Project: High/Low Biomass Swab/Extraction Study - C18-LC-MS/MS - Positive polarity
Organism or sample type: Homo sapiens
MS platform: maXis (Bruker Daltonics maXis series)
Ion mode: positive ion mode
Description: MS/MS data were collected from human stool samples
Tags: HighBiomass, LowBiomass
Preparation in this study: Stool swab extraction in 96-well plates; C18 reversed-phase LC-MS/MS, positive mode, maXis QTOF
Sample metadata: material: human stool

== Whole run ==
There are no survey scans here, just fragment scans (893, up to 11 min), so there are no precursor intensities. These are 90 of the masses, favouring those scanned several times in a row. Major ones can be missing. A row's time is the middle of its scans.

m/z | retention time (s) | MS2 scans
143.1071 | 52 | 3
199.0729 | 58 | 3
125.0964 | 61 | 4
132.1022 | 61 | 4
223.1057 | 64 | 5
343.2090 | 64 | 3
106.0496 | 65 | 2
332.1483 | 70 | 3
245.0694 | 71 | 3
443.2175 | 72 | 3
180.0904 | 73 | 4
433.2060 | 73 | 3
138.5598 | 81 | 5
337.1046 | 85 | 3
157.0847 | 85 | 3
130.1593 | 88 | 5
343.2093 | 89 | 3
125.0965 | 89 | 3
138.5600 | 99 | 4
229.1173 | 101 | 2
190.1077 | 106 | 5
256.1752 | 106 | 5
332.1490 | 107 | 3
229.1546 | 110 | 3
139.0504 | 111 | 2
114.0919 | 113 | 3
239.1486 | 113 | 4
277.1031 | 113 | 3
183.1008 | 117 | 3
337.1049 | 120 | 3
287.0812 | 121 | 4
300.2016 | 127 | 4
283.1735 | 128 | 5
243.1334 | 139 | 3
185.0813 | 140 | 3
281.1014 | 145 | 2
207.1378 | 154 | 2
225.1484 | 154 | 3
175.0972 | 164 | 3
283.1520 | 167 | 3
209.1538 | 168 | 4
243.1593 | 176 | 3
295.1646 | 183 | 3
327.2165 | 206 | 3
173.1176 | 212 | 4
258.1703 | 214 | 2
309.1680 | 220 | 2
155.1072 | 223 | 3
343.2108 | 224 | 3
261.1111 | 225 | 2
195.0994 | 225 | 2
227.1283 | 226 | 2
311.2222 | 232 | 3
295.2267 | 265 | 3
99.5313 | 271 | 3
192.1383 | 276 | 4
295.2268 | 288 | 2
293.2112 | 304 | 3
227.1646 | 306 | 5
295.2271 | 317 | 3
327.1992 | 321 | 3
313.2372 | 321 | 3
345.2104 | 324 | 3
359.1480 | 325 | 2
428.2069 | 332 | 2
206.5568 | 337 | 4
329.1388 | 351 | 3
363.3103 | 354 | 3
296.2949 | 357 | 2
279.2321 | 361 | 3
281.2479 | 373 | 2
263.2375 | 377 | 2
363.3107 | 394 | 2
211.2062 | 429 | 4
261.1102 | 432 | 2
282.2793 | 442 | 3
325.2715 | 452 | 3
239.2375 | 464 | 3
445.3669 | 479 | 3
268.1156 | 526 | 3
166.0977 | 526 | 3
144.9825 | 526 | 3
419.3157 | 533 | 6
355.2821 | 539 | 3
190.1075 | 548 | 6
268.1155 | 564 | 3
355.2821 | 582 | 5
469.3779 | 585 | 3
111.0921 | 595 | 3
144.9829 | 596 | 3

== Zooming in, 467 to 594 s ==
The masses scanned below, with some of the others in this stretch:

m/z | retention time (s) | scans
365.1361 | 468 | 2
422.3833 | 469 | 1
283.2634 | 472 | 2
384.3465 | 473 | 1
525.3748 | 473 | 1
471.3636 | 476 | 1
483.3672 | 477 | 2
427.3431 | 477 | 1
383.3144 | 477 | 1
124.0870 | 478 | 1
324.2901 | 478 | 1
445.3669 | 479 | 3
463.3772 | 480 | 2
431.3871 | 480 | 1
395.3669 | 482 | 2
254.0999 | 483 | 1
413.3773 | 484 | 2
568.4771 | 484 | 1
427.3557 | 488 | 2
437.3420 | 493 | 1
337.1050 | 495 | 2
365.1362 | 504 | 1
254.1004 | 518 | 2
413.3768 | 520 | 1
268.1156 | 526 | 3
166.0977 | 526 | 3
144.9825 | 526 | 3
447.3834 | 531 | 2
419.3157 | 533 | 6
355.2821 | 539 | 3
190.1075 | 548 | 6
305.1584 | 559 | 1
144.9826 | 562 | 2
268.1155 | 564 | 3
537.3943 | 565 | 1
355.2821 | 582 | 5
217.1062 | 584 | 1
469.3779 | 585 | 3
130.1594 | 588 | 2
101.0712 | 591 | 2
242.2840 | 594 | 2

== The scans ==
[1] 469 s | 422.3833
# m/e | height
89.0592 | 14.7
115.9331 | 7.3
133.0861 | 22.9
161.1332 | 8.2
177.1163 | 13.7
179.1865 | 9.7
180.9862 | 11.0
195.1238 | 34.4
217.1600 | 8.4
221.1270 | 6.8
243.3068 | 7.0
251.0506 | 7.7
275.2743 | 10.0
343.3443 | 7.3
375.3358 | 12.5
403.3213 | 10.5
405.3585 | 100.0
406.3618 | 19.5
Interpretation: Best ion formula, uncertain: C23H52NO5+.
Ranked candidates for C23H48O5 [M+NH4]+: 2-[2-[2-(2-pentadecoxyethoxy)ethoxy]ethoxy]ethanol, CCCCCCCCCCCCCCCOCCOCCOCCOCCO 38%; none of these 62%
Peaks: 161.1332: C12H17+; 195.1238: C8H19O5+; 275.2743: C20H35+; 405.3585: C23H49O5+ loss of NH3

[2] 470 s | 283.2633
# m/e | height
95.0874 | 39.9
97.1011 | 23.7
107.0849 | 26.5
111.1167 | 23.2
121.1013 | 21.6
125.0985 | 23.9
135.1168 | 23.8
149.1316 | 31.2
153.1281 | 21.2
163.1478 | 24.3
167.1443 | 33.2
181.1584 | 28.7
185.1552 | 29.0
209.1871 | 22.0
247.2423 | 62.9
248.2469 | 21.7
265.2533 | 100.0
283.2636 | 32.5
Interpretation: The ion is C18H35O2+.
Peaks: 97.1011: C7H13+; 107.0849: C8H11+; 111.1167: C8H15+; 121.1013: C9H13+; 135.1168: C10H15+; 149.1316: C11H17+; 153.1281: C10H17O+; 167.1443: C11H19O+; 181.1584: C12H21O+; 185.1552: C11H21O2+ loss of C7H14; 247.2423: C18H31+ loss of 2 H2O; 265.2533: C18H33O+ loss of H2O; 283.2636: C18H35O2+ precursor

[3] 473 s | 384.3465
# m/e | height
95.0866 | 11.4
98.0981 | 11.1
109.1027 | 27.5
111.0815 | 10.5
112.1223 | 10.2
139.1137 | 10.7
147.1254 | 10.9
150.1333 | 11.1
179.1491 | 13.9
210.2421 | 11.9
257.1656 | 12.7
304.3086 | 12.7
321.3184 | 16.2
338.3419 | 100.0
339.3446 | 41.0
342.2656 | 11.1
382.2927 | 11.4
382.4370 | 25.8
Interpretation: Best ion formula, uncertain: C23H46NO3+.
Peaks: 95.0866: C7H11+; 98.0981: C6H12N+; 109.1027: C8H13+; 111.0815: C7H11O+; 321.3184: C22H41O+ loss of CH5NO2; 338.3419: C22H44NO+ loss of CH2O2

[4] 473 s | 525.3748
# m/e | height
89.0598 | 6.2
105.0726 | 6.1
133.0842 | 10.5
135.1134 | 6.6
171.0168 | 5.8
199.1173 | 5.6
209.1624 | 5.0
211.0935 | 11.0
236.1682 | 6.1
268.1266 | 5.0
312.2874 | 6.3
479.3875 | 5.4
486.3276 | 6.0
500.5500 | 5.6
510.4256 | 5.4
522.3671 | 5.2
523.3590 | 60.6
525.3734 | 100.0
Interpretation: Small ions: 89.0598 C4H9O2+.

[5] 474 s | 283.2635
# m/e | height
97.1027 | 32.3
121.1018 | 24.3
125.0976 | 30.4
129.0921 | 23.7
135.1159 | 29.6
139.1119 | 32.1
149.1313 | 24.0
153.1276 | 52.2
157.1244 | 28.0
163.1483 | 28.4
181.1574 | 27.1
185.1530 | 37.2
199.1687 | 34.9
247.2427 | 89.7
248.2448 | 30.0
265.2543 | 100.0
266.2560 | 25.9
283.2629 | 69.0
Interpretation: The ion is C18H35O2+. Class: Fatty Acyls.
Peaks: 97.1027: C7H13+; 121.1018: C9H13+; 125.0976: C8H13O+; 129.0921: C7H13O2+; 135.1159: C10H15+; 139.1119: C9H15O+; 149.1313: C11H17+; 153.1276: C10H17O+; 181.1574: C12H21O+; 185.1530: C11H21O2+ loss of C7H14; 199.1687: C12H23O2+ loss of C6H12; 247.2427: C18H31+ loss of 2 H2O; 265.2543: C18H33O+ loss of H2O; 283.2629: C18H35O2+ precursor

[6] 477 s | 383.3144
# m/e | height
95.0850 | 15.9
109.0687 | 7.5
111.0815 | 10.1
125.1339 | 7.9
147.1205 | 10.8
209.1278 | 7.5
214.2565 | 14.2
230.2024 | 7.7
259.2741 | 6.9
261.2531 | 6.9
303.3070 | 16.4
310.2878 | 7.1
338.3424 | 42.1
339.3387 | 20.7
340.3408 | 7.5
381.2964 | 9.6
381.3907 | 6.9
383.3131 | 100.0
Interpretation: Small ions: 125.1339 C9H17+.

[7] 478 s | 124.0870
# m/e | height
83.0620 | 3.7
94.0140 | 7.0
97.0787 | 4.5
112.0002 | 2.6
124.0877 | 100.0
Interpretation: Best ion formula, uncertain: C6H10N3+.

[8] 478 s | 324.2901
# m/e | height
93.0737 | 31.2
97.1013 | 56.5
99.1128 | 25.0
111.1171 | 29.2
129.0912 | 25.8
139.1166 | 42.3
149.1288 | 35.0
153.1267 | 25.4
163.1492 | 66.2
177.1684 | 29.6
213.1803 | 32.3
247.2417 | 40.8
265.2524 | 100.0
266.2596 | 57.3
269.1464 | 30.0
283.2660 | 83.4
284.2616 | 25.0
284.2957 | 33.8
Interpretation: The ion is C20H38NO2+.
Peaks: 97.1013: C7H13+; 111.1171: C8H15+; 129.0912: C7H13O2+; 153.1267: C10H17O+; 163.1492: C12H19+; 247.2417: C18H31+ loss of C2H7NO2; 265.2524: C18H33O+ loss of C2H5NO; 283.2660: C18H35O2+ loss of C2H3N

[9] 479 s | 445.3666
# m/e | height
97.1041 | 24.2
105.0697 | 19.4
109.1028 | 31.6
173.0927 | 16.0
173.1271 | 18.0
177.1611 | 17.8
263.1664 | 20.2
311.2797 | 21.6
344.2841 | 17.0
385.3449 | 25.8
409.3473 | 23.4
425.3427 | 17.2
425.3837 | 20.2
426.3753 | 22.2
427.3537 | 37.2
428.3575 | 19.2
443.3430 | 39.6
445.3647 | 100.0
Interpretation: Best ion formula, uncertain: C29H49O3+. This scan alone may not settle the call.

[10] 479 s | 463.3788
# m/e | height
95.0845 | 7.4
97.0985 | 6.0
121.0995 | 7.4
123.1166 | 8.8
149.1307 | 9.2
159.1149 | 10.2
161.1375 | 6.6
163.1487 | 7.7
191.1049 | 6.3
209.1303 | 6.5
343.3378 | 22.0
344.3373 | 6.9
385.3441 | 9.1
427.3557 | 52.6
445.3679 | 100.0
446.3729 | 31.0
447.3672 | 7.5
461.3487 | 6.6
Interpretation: The ion is C29H51O4+.
Peaks: 95.0845: C7H11+; 123.1166: C9H15+; 163.1487: C12H19+; 343.3378: C25H43+; 385.3441: C27H45O+ loss of C2H6O3; 427.3557: C29H47O2+ loss of 2 H2O; 445.3679: C29H49O3+ loss of H2O

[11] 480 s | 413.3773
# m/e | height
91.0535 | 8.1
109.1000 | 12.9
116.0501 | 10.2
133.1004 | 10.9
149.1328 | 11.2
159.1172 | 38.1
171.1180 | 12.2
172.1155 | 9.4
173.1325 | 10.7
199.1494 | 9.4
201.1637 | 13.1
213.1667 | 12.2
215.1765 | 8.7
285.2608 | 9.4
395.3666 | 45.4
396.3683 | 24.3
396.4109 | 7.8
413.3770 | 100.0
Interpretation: The ion is C29H49O+. Class: Steroids and steroid derivatives.
Ranked candidates for C29H48O [M+H]+: C=CCC(C)CCCC(C)C1CCC2C3=C(CCC21C)C1(C)CCC(O)CC1CC3 10%; none of these 90%
Peaks: 91.0535: C7H7+; 109.1000: C8H13+; 133.1004: C10H13+; 149.1328: C11H17+; 159.1172: C12H15+; 171.1180: C13H15+; 173.1325: C13H17+; 199.1494: C15H19+; 201.1637: C15H21+; 395.3666: C29H47+ loss of H2O; 413.3770: C29H49O+ precursor

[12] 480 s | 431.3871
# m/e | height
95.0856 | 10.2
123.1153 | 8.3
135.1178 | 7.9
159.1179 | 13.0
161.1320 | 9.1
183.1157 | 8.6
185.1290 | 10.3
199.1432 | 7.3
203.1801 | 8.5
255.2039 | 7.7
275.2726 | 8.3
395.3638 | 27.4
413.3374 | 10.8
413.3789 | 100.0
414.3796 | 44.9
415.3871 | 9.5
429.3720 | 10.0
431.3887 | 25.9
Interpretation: Best ion formula, uncertain: C29H51O2+.
Peaks: 95.0856: C7H11+; 135.1178: C10H15+; 159.1179: C12H15+; 161.1320: C12H17+; 183.1157: C14H15+; 203.1801: C15H23+; 275.2726: C20H35+; 395.3638: C29H47+ loss of 2 H2O; 413.3789: C29H49O+ loss of H2O; 431.3887: C29H51O2+ precursor

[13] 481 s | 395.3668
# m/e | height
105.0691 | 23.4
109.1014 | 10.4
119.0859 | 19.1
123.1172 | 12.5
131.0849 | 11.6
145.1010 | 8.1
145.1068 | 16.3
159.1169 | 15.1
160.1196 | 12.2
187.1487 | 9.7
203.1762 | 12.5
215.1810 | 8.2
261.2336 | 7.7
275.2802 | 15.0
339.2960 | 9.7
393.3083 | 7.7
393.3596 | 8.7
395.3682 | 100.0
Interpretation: Best ion formula, uncertain: C29H47+. This scan alone may not settle the call.

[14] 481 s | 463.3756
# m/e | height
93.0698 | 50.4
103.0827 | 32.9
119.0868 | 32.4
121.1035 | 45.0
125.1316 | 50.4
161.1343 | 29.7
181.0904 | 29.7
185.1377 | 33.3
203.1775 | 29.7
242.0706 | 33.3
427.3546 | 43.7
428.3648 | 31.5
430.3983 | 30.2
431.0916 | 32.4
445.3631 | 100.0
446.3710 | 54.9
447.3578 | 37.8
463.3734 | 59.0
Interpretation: Tentative formulas, best first: C24H51N2O6+ 0.18. Neutral losses: H2O to 445.3631, 2 H2O to 427.3546. Small ions: 125.1316 C9H17+.

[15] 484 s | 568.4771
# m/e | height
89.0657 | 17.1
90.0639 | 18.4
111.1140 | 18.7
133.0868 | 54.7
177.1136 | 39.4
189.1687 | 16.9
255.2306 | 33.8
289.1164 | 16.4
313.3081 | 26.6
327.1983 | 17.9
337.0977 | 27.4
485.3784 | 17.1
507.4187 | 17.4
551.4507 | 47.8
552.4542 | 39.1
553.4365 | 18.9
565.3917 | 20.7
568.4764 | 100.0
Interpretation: Tentative formulas, best first: C37H62NO3+ 0.18. Neutral losses: NH3 to 551.4507.

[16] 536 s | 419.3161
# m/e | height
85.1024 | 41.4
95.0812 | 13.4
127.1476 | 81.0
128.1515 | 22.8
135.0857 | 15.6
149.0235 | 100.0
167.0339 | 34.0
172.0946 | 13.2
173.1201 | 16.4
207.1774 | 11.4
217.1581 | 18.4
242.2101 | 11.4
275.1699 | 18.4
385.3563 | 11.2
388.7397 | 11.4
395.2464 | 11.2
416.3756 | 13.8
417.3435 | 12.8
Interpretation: The ion is C26H43O4+. Class: Benzene and substituted derivatives.
Ranked candidates for C26H42O4 [M+H]+: Diisononyl phthalate, CC(C)CCCCCCOC(=O)c1ccccc1C(=O)OCCCCCCC(C)C 10%; Octyl decyl phthalate, CCCCCCCCCCOC(=O)c1ccccc1C(=O)OCCCCCCCC 5%; bis(4,5-dimethylheptyl) benzene-1,2-dicarboxylate, CCC(C)C(C)CCCOC(=O)c1ccccc1C(=O)OCCCC(C)C(C)CC 4%; Bis(3,5,5-trimethylhexyl) phthalate, CC(CCOC(=O)c1ccccc1C(=O)OCCC(C)CC(C)(C)C)CC(C)(C)C 3%; none of these 78%
Peaks: 85.1024: C6H13+; 127.1476: C9H19+; 149.0235: C8H5O3+; 167.0339: C8H7O4+; 217.1581: C15H21O+

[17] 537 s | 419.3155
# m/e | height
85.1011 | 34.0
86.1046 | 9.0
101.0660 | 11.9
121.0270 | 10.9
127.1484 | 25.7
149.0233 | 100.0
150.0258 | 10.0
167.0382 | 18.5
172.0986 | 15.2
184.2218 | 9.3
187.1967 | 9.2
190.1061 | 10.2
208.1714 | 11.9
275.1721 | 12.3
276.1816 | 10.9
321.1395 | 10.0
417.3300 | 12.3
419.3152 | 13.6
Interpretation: The ion is C26H43O4+. Class: Benzene and substituted derivatives.
Peaks: 85.1011: C6H13+; 121.0270: C7H5O2+; 127.1484: C9H19+; 149.0233: C8H5O3+; 419.3152: C26H43O4+ precursor

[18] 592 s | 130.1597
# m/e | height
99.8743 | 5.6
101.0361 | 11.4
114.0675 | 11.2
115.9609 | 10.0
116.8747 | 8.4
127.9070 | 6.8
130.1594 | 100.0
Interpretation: The ion is C8H20N+. This scan alone may not settle the call.

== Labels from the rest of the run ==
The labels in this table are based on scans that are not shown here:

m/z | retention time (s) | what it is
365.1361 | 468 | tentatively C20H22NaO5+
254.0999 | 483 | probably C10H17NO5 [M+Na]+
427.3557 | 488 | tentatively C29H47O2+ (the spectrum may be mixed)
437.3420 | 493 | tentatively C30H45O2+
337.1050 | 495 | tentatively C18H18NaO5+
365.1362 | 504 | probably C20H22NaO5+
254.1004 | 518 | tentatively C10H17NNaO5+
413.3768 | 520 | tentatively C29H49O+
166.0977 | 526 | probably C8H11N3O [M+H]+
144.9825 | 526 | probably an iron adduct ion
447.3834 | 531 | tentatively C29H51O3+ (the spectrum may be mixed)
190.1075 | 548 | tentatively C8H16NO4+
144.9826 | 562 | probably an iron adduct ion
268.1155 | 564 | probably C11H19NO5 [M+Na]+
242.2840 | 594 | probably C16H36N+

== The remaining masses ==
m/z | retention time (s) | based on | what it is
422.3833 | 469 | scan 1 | tentatively C23H52NO5+
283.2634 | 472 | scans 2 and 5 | C18H35O2+
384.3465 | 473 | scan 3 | tentatively C23H46NO3+
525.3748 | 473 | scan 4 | unlabelled
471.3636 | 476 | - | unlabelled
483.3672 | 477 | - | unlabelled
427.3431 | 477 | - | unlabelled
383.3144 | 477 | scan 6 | unlabelled
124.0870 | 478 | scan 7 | tentatively C6H10N3+
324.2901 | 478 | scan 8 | C20H38NO2+
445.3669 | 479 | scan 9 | tentatively C29H49O3+
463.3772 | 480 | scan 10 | C29H51O4+
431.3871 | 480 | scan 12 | tentatively C29H51O2+
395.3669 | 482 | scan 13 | tentatively C29H47+
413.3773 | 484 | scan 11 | C29H49O+
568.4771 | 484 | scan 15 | unlabelled
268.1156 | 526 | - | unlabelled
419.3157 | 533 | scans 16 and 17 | C26H43O4+
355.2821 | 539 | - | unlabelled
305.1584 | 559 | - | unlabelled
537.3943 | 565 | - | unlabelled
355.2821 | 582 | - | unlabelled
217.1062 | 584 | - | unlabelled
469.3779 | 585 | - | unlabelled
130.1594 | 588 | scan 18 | probably C8H20N+
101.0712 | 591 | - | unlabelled